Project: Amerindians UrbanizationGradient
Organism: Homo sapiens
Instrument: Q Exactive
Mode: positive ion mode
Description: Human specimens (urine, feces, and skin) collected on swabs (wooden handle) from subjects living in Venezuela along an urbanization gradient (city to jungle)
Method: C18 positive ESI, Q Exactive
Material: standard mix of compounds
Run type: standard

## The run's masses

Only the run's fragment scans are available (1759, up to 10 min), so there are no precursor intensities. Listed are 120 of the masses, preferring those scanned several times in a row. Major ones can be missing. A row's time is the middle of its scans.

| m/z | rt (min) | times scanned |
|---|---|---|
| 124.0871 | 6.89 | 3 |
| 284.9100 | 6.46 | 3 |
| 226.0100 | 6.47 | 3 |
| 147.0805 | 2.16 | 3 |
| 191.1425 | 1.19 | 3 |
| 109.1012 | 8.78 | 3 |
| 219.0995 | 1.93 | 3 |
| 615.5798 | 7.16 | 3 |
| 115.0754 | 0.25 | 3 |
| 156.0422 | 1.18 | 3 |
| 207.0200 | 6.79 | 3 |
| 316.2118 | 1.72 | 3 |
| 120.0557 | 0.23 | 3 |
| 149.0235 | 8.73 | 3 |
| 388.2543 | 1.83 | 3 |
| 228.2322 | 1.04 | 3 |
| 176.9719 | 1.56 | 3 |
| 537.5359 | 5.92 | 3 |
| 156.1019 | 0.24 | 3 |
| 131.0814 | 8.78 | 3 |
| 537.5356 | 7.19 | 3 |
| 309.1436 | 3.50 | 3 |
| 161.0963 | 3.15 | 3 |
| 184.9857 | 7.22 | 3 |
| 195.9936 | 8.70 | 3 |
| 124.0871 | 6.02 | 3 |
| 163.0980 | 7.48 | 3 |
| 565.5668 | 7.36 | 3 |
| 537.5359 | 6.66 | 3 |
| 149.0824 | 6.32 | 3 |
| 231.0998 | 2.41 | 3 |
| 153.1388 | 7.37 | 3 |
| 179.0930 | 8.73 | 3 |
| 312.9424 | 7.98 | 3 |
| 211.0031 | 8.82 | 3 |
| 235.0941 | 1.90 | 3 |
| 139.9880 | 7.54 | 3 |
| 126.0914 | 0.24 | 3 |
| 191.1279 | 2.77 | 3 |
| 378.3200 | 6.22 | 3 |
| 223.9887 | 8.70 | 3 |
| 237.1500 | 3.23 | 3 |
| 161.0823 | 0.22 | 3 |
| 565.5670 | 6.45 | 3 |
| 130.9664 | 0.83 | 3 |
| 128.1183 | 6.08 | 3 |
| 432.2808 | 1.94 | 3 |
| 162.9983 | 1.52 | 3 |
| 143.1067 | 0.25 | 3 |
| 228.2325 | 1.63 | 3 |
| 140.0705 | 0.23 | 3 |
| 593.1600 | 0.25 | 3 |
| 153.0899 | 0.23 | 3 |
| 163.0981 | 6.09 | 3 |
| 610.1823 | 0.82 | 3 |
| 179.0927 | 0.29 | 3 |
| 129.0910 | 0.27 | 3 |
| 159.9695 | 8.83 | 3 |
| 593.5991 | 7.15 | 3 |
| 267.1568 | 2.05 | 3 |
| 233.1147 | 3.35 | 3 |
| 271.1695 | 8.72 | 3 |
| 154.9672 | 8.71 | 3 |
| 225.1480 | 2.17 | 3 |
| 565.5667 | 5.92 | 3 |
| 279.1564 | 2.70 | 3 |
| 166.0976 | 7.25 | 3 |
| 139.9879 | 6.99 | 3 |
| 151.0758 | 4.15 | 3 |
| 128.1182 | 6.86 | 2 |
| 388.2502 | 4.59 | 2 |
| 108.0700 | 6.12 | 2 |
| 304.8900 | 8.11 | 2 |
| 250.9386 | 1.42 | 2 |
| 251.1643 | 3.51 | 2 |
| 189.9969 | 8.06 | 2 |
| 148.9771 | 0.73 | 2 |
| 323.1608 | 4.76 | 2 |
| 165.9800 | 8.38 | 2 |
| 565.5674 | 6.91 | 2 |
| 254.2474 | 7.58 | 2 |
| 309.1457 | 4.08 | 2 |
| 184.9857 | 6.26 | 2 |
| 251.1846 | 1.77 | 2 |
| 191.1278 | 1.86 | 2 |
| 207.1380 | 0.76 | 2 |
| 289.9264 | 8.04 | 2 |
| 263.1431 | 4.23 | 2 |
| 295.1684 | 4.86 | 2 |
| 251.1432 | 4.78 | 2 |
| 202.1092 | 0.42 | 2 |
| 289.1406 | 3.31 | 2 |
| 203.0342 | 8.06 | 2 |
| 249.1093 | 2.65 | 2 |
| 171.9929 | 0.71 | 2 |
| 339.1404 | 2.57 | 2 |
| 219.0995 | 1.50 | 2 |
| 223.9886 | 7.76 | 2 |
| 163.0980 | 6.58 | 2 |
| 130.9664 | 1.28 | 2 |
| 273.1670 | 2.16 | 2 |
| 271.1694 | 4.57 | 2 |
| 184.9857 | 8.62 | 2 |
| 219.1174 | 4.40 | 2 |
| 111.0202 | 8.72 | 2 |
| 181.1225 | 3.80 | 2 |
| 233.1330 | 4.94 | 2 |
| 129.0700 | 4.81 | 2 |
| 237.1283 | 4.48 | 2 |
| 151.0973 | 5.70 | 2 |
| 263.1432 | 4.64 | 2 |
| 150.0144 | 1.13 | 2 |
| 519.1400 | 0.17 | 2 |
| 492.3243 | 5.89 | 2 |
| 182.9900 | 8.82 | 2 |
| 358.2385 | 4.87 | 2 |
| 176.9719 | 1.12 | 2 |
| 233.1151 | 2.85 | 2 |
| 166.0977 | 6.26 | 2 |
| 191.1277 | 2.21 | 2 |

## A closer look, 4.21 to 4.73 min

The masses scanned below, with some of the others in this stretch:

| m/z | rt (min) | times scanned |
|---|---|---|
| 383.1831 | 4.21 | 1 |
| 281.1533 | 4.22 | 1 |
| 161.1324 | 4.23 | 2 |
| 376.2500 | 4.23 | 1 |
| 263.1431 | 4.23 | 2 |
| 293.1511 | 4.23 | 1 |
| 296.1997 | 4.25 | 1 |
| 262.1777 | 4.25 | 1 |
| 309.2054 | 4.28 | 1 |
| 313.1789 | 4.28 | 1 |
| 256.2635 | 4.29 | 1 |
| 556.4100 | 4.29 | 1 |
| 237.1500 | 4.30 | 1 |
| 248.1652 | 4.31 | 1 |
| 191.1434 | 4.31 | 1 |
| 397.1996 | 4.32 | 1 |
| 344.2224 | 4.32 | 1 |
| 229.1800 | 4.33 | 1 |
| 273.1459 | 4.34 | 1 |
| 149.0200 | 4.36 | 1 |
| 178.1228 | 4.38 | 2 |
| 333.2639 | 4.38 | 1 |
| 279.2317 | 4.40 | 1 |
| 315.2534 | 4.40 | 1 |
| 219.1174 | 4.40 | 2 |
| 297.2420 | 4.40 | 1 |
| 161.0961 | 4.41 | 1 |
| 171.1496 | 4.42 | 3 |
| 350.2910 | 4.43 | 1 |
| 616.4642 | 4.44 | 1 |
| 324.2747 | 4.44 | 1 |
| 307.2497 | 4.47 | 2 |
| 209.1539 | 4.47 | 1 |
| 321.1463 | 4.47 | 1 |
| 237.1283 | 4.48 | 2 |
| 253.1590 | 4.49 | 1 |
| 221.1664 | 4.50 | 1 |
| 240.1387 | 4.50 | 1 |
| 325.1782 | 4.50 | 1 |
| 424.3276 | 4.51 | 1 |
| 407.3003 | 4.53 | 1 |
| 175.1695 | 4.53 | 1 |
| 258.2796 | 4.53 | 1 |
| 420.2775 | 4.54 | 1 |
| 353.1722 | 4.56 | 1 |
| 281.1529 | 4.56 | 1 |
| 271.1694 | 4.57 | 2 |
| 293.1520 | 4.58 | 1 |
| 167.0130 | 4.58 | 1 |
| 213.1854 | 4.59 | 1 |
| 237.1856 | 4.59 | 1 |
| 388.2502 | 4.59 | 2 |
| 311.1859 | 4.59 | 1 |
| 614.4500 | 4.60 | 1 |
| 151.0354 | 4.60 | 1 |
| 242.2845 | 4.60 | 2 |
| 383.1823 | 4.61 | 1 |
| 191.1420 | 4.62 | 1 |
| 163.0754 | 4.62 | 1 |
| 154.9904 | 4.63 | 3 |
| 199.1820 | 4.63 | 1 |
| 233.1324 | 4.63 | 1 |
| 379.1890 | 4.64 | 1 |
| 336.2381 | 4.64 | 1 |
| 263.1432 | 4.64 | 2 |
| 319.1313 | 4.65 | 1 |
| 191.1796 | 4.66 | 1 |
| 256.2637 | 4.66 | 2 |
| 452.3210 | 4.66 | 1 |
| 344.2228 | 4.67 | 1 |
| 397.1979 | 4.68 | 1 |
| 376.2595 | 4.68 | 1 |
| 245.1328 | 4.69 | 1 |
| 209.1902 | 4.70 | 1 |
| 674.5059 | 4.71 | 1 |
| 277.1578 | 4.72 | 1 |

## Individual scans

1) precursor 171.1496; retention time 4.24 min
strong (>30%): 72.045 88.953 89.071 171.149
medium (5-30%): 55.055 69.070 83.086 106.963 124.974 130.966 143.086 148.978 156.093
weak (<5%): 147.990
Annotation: [M+H]+ of C9H18N2O; best candidate, uncertain: 3-Cyclohexyl-1,1-dimethylurea, CN(C)C(=O)NC1CCCCC1. Confidence 0.51.
Chance of each structure for C9H18N2O [M+H]+:
  3-Cyclohexyl-1,1-dimethylurea, CN(C)C(=O)NC1CCCCC1 0.51
  none of these 0.49
Annotated peaks:
  171.149 C9H19N2O+ (precursor)
  89.071 C3H9N2O+
  83.086 C6H11+
  72.045 C3H6NO+
  69.070 C5H9+
  55.055 C4H7+

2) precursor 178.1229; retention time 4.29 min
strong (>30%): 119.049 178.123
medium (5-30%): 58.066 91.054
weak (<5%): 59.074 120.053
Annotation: Composition C11H16NO+; not identified further. Confidence 1.00. Likely class: Benzene and substituted derivatives.
Chance of each structure for C11H16NO [M]+:
  (3-formylphenyl)methyl-trimethylazanium, C[N+](C)(C)Cc1cccc(C=O)c1 0.31
  (2-formylphenyl)methyl-trimethylazanium, C[N+](C)(C)Cc1ccccc1C=O 0.27
  trimethyl(phenacyl)azanium, C[N+](C)(C)CC(=O)c1ccccc1 0.16
  (4-formylphenyl)methyl-trimethylazanium, C[N+](C)(C)Cc1ccc(C=O)cc1 0.04
  none of these 0.22
Annotated peaks:
  178.123 C11H16NO+ (precursor)
  119.049 C8H7O+
  91.054 C7H7+
  58.066 C3H8N+

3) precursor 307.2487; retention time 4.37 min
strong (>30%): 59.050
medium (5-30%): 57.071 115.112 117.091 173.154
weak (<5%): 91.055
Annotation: Likely formula C16H34O5 ([M+H]+, ion C16H35O5+). Confidence 0.98. Likely class: Organooxygen compounds.
Annotated peaks:
  173.154 C10H21O2+
  117.091 C6H13O2+
  115.112 C7H15O+
  59.050 C3H7O+
  57.071 C4H9+

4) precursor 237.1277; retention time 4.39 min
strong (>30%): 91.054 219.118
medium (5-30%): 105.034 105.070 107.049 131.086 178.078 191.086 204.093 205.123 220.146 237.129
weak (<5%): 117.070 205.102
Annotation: Composition C17H17O+; not identified further. Confidence 1.00.
Annotated peaks:
  237.129 C17H17O+ (precursor)
  219.118 C17H15+
  205.102 C16H13+
  204.093 C16H12+•
  191.086 C15H11+
  131.086 C10H11+
  107.049 C7H7O+
  105.070 C8H9+
  105.034 C7H5O+
  91.054 C7H7+

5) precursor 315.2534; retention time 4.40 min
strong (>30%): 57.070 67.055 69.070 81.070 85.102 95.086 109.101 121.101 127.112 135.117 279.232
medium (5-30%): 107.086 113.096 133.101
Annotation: A weak lead: FA 18:1;O2, C18H34O4, [M+H]+. Confidence 0.58.
Annotated peaks:
  279.232 C18H31O2+
  135.117 C10H15+
  133.101 C10H13+
  127.112 C8H15O+
  121.101 C9H13+
  113.096 C7H13O+
  109.101 C8H13+
  107.086 C8H11+
  95.086 C7H11+
  85.102 C6H13+
  81.070 C6H9+
  69.070 C5H9+
  67.055 C5H7+
  57.070 C4H9+

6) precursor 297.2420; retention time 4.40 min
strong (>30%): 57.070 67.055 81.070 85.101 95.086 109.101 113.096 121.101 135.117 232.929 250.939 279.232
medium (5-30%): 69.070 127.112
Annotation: Appears at about the same time as scan 5, and the two masses fit one molecule, C18H34O4, as [M+H]+ there and [M+H-H2O]+ here. The ion is then C18H33O3+.
Annotated peaks:
  279.232 C18H31O2+
  135.117 C10H15+
  127.112 C8H15O+
  121.101 C9H13+
  113.096 C7H13O+
  109.101 C8H13+
  95.086 C7H11+
  85.101 C6H13+
  81.070 C6H9+
  69.070 C5H9+
  67.055 C5H7+
  57.070 C4H9+

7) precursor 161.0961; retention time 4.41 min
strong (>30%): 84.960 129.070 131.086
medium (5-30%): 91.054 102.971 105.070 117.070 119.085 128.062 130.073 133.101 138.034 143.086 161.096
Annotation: Composition C11H13O+; not identified further. Confidence 1.00.
Annotated peaks:
  161.096 C11H13O+ (precursor)
  143.086 C11H11+
  133.101 C10H13+
  131.086 C10H11+
  129.070 C10H9+
  128.062 C10H8+•
  119.085 C9H11+
  117.070 C9H9+
  105.070 C8H9+
  91.054 C7H7+

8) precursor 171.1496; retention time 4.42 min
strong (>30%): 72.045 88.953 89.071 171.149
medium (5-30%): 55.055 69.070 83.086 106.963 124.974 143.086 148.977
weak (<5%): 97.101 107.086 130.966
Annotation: Composition C9H19N2O+; not identified further. Confidence 0.96.
Chance of each structure for C9H18N2O [M+H]+:
  3-Cyclohexyl-1,1-dimethylurea, CN(C)C(=O)NC1CCCCC1 0.37
  none of these 0.63
Annotated peaks:
  171.149 C9H19N2O+ (precursor)
  107.086 C8H11+
  97.101 C7H13+
  89.071 C3H9N2O+
  83.086 C6H11+
  72.045 C3H6NO+
  69.070 C5H9+
  55.055 C4H7+

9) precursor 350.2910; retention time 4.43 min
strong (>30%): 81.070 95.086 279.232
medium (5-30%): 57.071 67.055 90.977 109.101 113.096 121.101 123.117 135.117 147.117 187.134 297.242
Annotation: Likely formula C18H36O5 ([M+NH4]+, ion C18H40NO5+). Confidence 0.78. Likely class: Fatty Acyls.
Annotated peaks:
  297.242 C18H33O3+
  279.232 C18H31O2+
  187.134 C10H19O3+
  147.117 C11H15+
  135.117 C10H15+
  123.117 C9H15+
  121.101 C9H13+
  113.096 C7H13O+
  109.101 C8H13+
  95.086 C7H11+
  81.070 C6H9+
  67.055 C5H7+
  57.071 C4H9+

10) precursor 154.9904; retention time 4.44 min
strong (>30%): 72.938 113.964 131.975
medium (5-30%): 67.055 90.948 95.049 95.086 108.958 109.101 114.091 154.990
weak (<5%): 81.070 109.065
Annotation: Likely inorganic or metal-containing ion. Confidence 0.80.

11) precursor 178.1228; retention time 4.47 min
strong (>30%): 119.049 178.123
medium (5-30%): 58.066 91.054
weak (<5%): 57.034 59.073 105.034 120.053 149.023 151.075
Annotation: Composition C11H16NO+; not identified further. Confidence 1.00. Likely class: Benzene and substituted derivatives.
Chance of each structure for C11H16NO [M]+:
  (3-formylphenyl)methyl-trimethylazanium, C[N+](C)(C)Cc1cccc(C=O)c1 0.31
  (2-formylphenyl)methyl-trimethylazanium, C[N+](C)(C)Cc1ccccc1C=O 0.27
  trimethyl(phenacyl)azanium, C[N+](C)(C)CC(=O)c1ccccc1 0.16
  (4-formylphenyl)methyl-trimethylazanium, C[N+](C)(C)Cc1ccc(C=O)cc1 0.04
  none of these 0.22
Annotated peaks:
  178.123 C11H16NO+ (precursor)
  119.049 C8H7O+
  105.034 C7H5O+
  91.054 C7H7+
  58.066 C3H8N+
  57.034 C3H5O+

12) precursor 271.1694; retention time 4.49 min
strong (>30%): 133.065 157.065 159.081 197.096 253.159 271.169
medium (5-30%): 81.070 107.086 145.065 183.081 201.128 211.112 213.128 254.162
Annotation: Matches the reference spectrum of Estrone. Formula C18H22O2, ion [M+H]+, structure C1CC2C(CCC3(C)C(=O)CCC23)c2ccc(O)cc21. Belongs to Lipids and lipid-like molecules > Steroids and steroid derivatives.
Annotated peaks:
  271.169 C18H23O2+ (precursor)
  253.159 C18H21O+
  213.128 C15H17O+
  211.112 C15H15O+
  201.128 C14H17O+
  197.096 C14H13O+
  183.081 C13H11O+
  159.081 C11H11O+
  157.065 C11H9O+
  145.065 C10H9O+
  133.065 C9H9O+
  107.086 C8H11+
  81.070 C6H9+

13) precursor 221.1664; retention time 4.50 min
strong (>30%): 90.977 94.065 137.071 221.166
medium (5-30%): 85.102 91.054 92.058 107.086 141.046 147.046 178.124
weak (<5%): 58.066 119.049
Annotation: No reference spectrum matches. No formula scored well. Small ions: 137.071 C7H9N2O+, 107.086 C8H11+, 94.065 C6H8N+, 91.054 C7H7+, 85.102 C6H13+. Often a marker: 91.054 (benzyl or tropylium); isomers are possible.

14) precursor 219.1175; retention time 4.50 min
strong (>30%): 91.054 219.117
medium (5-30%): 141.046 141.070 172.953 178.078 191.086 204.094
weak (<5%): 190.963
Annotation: Ion formula probably C17H15+. This ion alone may not settle the call. Confidence 0.86.
Annotated peaks:
  219.117 C17H15+ (precursor)
  204.094 C16H12+•
  191.086 C15H11+
  141.070 C11H9+
  91.054 C7H7+

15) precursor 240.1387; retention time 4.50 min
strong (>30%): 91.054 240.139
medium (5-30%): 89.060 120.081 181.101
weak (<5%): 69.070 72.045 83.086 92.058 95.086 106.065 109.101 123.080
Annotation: [M+H]+ of C16H17NO; best candidate, uncertain: N,N-dibenzylacetamide, CC(=O)N(Cc1ccccc1)Cc1ccccc1. Confidence 0.57. Likely class: Benzene and substituted derivatives.
Chance of each structure for C16H17NO [M+H]+:
  N,N-dibenzylacetamide, CC(=O)N(Cc1ccccc1)Cc1ccccc1 0.57
  none of these 0.43
Annotated peaks:
  240.139 C16H18NO+ (precursor)
  181.101 C14H13+
  123.080 C8H11O+
  120.081 C8H10N+
  106.065 C7H8N+
  91.054 C7H7+
  69.070 C5H9+

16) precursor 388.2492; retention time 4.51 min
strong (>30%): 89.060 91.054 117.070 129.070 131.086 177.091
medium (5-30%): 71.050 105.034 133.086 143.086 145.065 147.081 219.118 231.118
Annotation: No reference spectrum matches. No formula scored well. Small ions: 143.086 C11H11+, 133.086 C6H13O3+, 131.086 C10H11+, 129.070 C10H9+, 117.070 C9H9+, 91.054 C7H7+, 89.060 C4H9O2+, 71.050 C4H7O+. Often a marker: 133.086 (polyethylene glycol unit), 91.054 (benzyl or tropylium), 89.060 (polyethylene glycol unit); isomers are possible.

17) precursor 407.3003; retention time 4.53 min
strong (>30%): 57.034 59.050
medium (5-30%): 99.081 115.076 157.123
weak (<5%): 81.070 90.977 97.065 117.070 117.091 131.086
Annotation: [M+H]+ of C21H42O7; best candidate, uncertain: C=CCOCC(C)OCC(C)OCC(C)OCC(C)OCC(C)OCC(C)O. Confidence 0.54. Likely class: Organooxygen compounds.
Chance of each structure for C21H42O7 [M+H]+:
  C=CCOCC(C)OCC(C)OCC(C)OCC(C)OCC(C)OCC(C)O 0.54
  none of these 0.46
Annotated peaks:
  157.123 C9H17O2+
  117.091 C6H13O2+
  115.076 C6H11O2+
  99.081 C6H11O+
  97.065 C6H9O+
  59.050 C3H7O+
  57.034 C3H5O+

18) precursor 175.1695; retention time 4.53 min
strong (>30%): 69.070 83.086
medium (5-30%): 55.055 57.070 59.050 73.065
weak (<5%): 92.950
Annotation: Likely formula C10H22O2 ([M+H]+, ion C10H23O2+). Confidence 0.99.
Annotated peaks:
  83.086 C6H11+
  73.065 C4H9O+
  69.070 C5H9+
  59.050 C3H7O+
  57.070 C4H9+
  55.055 C4H7+

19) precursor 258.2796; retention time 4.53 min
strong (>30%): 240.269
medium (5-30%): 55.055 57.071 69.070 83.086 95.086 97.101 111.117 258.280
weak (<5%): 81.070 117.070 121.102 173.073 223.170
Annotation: Likely formula C16H35NO ([M+H]+, ion C16H36NO+). Confidence 0.96.
Chance of each structure for C16H35NO [M+H]+:
  1-aminohexadecan-2-ol, CCCCCCCCCCCCCCC(O)CN 0.22
  CCCCCCCCCCCCC(O)CCCN (in silico) 0.03
  none of these 0.75
Annotated peaks:
  258.280 C16H36NO+ (precursor)
  240.269 C16H34N+
  111.117 C8H15+
  97.101 C7H13+
  95.086 C7H11+
  83.086 C6H11+
  81.070 C6H9+
  69.070 C5H9+
  57.071 C4H9+
  55.055 C4H7+

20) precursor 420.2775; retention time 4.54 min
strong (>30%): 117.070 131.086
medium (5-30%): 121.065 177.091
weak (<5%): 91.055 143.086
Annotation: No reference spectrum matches. Candidate ion formulas, none certain: C24H39ClN3O+ 0.16. Small ions: 131.086 C10H11+, 121.065 C8H9O+, 117.070 C9H9+.

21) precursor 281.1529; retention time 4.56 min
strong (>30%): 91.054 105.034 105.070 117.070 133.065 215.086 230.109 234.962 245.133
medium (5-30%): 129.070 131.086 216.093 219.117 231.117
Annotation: Likely formula C19H20O2 ([M+H]+, ion C19H21O2+). Confidence 0.77.
Annotated peaks:
  245.133 C19H17+
  231.117 C18H15+
  230.109 C18H14+•
  219.117 C17H15+
  216.093 C17H12+•
  215.086 C17H11+
  133.065 C9H9O+
  131.086 C10H11+
  129.070 C10H9+
  117.070 C9H9+
  105.070 C8H9+
  105.034 C7H5O+
  91.054 C7H7+

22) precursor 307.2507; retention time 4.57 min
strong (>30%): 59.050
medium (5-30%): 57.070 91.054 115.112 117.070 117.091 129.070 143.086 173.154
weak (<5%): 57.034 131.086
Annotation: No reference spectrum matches. No formula scored well. Small ions: 115.112 C7H15O+, 91.054 C7H7+, 59.050 C3H7O+, 57.070 C4H9+. Often a marker: 91.054 (benzyl or tropylium); isomers are possible.

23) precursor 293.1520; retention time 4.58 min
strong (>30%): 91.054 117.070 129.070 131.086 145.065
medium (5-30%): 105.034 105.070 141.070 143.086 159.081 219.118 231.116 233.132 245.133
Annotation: Comes out with scan 12, and the two masses fit one molecule, C18H22O2, as [M+H]+ there and [M+Na]+ here. [M+Na]+ of C18H22O2; a weak lead is Estrone, CC12CCC3c4ccc(O)cc4CCC3C1CCC2=O or something close to it. This ion alone may not settle the call. Confidence 0.68.
Annotated peaks:
  233.132 C18H17+
  219.118 C17H15+
  159.081 C11H11O+
  145.065 C10H9O+
  143.086 C11H11+
  141.070 C11H9+
  131.086 C10H11+
  129.070 C10H9+
  117.070 C9H9+
  105.070 C8H9+
  105.034 C7H5O+
  91.054 C7H7+

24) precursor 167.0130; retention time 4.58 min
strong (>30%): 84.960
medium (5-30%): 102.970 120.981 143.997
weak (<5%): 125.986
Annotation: Likely inorganic or metal-containing ion. Confidence 0.80.

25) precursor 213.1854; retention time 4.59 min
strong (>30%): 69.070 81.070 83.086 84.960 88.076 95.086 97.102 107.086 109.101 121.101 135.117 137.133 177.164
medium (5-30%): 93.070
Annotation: Likely formula C13H24O2 ([M+H]+, ion C13H25O2+). Confidence 0.89.
Annotated peaks:
  177.164 C13H21+
  137.133 C10H17+
  135.117 C10H15+
  109.101 C8H13+
  107.086 C8H11+
  97.102 C7H13+
  95.086 C7H11+
  93.070 C7H9+
  83.086 C6H11+
  81.070 C6H9+
  69.070 C5H9+

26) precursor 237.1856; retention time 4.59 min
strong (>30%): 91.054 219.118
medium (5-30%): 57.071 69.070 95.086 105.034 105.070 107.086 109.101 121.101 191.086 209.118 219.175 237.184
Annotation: Likely formula C15H24O2 ([M+H]+, ion C15H25O2+). Confidence 0.92.
Annotated peaks:
  237.184 C15H25O2+ (precursor)
  219.175 C15H23O+
  121.101 C9H13+
  109.101 C8H13+
  107.086 C8H11+
  105.070 C8H9+
  105.034 C7H5O+
  95.086 C7H11+
  91.054 C7H7+
  69.070 C5H9+
  57.071 C4H9+

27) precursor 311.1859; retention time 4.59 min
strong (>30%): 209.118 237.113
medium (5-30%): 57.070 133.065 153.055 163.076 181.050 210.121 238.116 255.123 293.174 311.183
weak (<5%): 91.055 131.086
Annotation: Likely formula C17H26O5 ([M+H]+, ion C17H27O5+). Confidence 0.82.
Annotated peaks:
  311.183 C17H27O5+ (precursor)
  255.123 C13H19O5+
  237.113 C13H17O4+
  209.118 C12H17O3+
  181.050 C9H9O4+
  163.076 C10H11O2+
  153.055 C8H9O3+
  133.065 C9H9O+
  131.086 C10H11+
  91.055 C7H7+
  57.070 C4H9+

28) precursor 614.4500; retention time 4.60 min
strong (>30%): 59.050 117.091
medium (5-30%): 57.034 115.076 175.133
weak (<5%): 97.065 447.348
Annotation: Likely formula C30H60O11 ([M+NH4]+, ion C30H64NO11+). Confidence 0.96. Likely class: Organooxygen compounds.
Chance of each structure for C30H60O11 [M+NH4]+:
  CC(O)COC(C)COC(C)COC(C)COC(C)COC(C)COC(C)COC(C)COC(C)COCC1CO1 (in silico) 0.16
  CC(CO)OCC(C)OCC(C)OCC(C)OCC(C)OCC(C)OCC(C)OCC(C)OCC(C)OCC1CO1 (in silico) 0.06
  none of these 0.78
Annotated peaks:
  175.133 C9H19O3+
  117.091 C6H13O2+
  115.076 C6H11O2+
  97.065 C6H9O+
  59.050 C3H7O+
  57.034 C3H5O+

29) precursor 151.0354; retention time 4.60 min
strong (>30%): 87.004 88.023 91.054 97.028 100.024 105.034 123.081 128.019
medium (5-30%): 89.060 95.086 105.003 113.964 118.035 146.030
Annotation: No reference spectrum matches. No formula scored well.

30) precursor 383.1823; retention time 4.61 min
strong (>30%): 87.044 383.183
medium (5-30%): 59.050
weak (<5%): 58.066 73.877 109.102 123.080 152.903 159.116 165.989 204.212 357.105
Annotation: [M+Na]+ of C21H28O5; best candidate, uncertain: Tricyclodehydroisohumulone, C=C(C)C1CC23C(O)=C(C(=O)CC(C)C)C(=O)C2(O)C(=O)CC3C1(C)C. This ion alone may not settle the call. Confidence 0.55.
Annotated peaks:
  383.183 C21H28NaO5+ (precursor)
  123.080 C8H11O+
  109.102 C8H13+
  87.044 C4H7O2+
  59.050 C3H7O+

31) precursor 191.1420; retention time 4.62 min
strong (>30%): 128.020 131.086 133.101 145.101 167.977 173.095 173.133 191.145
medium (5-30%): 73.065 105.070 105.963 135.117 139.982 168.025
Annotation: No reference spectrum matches. No formula scored well. Losses from the precursor: H2O to 173.133, C2H6O to 145.101. Small ions: 173.133 C13H17+, 145.101 C11H13+, 135.117 C10H15+, 133.101 C10H13+, 131.086 C10H11+, 105.070 C8H9+, 73.065 C4H9O+.

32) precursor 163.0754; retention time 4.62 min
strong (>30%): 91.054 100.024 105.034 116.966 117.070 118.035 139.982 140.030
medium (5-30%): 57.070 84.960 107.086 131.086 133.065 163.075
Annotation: Ion formula probably C10H11O2+.

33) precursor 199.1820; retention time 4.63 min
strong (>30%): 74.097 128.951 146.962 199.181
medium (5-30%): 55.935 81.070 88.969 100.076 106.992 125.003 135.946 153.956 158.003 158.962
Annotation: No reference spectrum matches. No formula scored well. Small ions: 100.076 C5H10NO+, 81.070 C6H9+, 74.097 C4H12N+.

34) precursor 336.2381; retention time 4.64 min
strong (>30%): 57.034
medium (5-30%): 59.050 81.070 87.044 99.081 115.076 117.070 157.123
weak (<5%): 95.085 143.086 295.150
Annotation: Likely formula C16H30O6 ([M+NH4]+, ion C16H34NO6+). Confidence 0.77.
Annotated peaks:
  157.123 C9H17O2+
  143.086 C11H11+
  117.070 C9H9+
  115.076 C6H11O2+
  99.081 C6H11O+
  95.085 C7H11+
  87.044 C4H7O2+
  81.070 C6H9+
  59.050 C3H7O+
  57.034 C3H5O+

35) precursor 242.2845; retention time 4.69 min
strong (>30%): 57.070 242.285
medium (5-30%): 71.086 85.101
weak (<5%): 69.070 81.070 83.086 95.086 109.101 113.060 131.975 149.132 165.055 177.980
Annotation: Composition C16H36N+; not identified further. Confidence 1.00. Likely class: Organonitrogen compounds.
Annotated peaks:
  242.285 C16H36N+ (precursor)
  85.101 C6H13+
  71.086 C5H11+
  69.070 C5H9+
  57.070 C4H9+

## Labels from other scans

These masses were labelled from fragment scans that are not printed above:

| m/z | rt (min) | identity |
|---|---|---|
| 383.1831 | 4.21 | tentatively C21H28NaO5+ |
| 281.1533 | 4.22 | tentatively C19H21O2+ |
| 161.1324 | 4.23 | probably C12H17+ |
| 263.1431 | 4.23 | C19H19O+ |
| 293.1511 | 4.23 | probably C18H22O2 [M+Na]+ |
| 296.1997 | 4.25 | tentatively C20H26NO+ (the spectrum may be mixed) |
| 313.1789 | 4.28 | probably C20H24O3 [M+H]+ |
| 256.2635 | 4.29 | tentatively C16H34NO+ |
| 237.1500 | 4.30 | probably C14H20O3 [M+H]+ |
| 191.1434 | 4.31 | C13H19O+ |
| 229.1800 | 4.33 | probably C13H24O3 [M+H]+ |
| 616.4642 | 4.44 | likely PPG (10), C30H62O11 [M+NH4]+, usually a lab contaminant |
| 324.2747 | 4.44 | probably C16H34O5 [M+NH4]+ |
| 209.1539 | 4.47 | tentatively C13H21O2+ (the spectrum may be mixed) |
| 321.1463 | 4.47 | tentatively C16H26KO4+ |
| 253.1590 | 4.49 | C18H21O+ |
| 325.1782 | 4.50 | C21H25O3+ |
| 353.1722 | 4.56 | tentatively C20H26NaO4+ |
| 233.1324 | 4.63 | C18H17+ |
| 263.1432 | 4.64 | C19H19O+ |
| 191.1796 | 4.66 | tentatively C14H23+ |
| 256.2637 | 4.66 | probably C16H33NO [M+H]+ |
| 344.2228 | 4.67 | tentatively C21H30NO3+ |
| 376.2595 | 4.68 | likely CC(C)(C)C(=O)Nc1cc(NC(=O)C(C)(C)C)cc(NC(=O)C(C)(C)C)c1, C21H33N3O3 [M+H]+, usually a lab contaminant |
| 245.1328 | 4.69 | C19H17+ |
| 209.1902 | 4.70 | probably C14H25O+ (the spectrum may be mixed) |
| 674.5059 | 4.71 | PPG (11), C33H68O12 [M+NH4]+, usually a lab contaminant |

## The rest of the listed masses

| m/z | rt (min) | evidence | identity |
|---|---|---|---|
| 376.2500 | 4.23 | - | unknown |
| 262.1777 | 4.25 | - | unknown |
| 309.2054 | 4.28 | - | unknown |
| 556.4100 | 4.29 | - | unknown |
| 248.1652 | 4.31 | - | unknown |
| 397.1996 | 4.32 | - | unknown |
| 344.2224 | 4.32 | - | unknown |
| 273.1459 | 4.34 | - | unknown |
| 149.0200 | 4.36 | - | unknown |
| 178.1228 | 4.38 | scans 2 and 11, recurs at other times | C11H16NO+ (perhaps background, or a peak's tail) |
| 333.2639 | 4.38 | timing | probably [M+H]+ of the molecule that gives 350.2910 (C18H36O5) |
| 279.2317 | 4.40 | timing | probably [M+H-2H2O]+ of the molecule that gives 315.2534 (tentatively FA 18:1;O2) |
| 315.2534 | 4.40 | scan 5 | tentatively FA 18:1;O2, C18H34O4 [M+H]+ |
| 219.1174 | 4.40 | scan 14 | tentatively C17H15+ |
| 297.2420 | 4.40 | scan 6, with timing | probably [M+H-H2O]+ of the molecule that gives 315.2534 (tentatively FA 18:1;O2) |
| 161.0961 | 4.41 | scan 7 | C11H13O+ |
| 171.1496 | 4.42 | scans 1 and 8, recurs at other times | tentatively 3-Cyclohexyl-1,1-dimethylurea, C9H18N2O [M+H]+ (perhaps background, or a peak's tail) |
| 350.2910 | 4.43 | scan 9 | probably C18H36O5 [M+NH4]+ |
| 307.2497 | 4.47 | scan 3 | probably C16H34O5 [M+H]+ |
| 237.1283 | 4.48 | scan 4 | C17H17O+ |
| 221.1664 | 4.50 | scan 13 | unknown |
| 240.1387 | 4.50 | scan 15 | tentatively N,N-dibenzylacetamide, C16H17NO [M+H]+ |
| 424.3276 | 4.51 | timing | probably [M+NH4]+ of the molecule that gives 407.3003 (tentatively C=CCOCC(C)OCC(C)OCC(C)OCC(C)OCC(C)OCC(C)O), usually a lab contaminant |
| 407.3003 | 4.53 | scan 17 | tentatively C=CCOCC(C)OCC(C)OCC(C)OCC(C)OCC(C)OCC(C)O, C21H42O7 [M+H]+, usually a lab contaminant |
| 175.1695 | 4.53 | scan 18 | probably C10H22O2 [M+H]+ |
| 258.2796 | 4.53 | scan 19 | probably C16H35NO [M+H]+ |
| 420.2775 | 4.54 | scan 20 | unknown |
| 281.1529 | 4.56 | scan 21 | probably C19H20O2 [M+H]+ |
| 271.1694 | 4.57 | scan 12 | putatively Estrone, C18H22O2 [M+H]+ |
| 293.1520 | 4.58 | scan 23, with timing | probably [M+Na]+ of the molecule that gives 271.1694 (putatively Estrone) |
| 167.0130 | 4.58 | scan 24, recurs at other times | probably an inorganic or metal-containing ion (perhaps background, or a peak's tail) |
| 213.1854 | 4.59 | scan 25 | probably C13H24O2 [M+H]+ |
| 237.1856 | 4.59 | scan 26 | probably C15H24O2 [M+H]+ |
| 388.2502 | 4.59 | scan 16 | unknown |
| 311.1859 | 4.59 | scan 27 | probably C17H26O5 [M+H]+ |
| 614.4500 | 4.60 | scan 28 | probably C30H60O11 [M+NH4]+ |
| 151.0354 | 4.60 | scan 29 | unknown |
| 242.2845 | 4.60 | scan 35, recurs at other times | C16H36N+ (perhaps background, or a peak's tail) |
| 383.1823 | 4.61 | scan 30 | tentatively Tricyclodehydroisohumulone, C21H28O5 [M+Na]+ |
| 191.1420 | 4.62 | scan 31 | unknown |
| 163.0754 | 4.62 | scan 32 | tentatively C10H11O2+ |
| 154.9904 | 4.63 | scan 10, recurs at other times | probably an inorganic or metal-containing ion (perhaps background, or a peak's tail) |
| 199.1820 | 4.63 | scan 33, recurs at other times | unknown (perhaps background, or a peak's tail) |
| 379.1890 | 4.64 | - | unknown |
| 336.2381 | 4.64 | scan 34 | probably C16H30O6 [M+NH4]+ |
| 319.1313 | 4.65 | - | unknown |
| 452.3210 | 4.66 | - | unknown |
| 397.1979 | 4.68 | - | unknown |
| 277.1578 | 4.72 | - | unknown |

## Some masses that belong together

- At 4.40 min, 3 masses probably come from one molecule, tentatively FA 18:1;O2 (C18H34O4): 315.2534 [M+H]+, 297.2420 [M+H-H2O]+ and 279.2317 [M+H-2H2O]+.
- At 4.43 min, 2 masses probably come from one molecule, C18H36O5: 350.2910 [M+NH4]+ and 333.2639 [M+H]+.
- At 4.53 min, 2 masses probably come from one molecule, tentatively C=CCOCC(C)OCC(C)OCC(C)OCC(C)OCC(C)OCC(C)O (C21H42O7), usually a lab contaminant: 407.3003 [M+H]+ and 424.3276 [M+NH4]+.
- At 4.57 min, 2 masses probably come from one molecule, putatively Estrone (C18H22O2): 271.1694 [M+H]+ and 293.1520 [M+Na]+.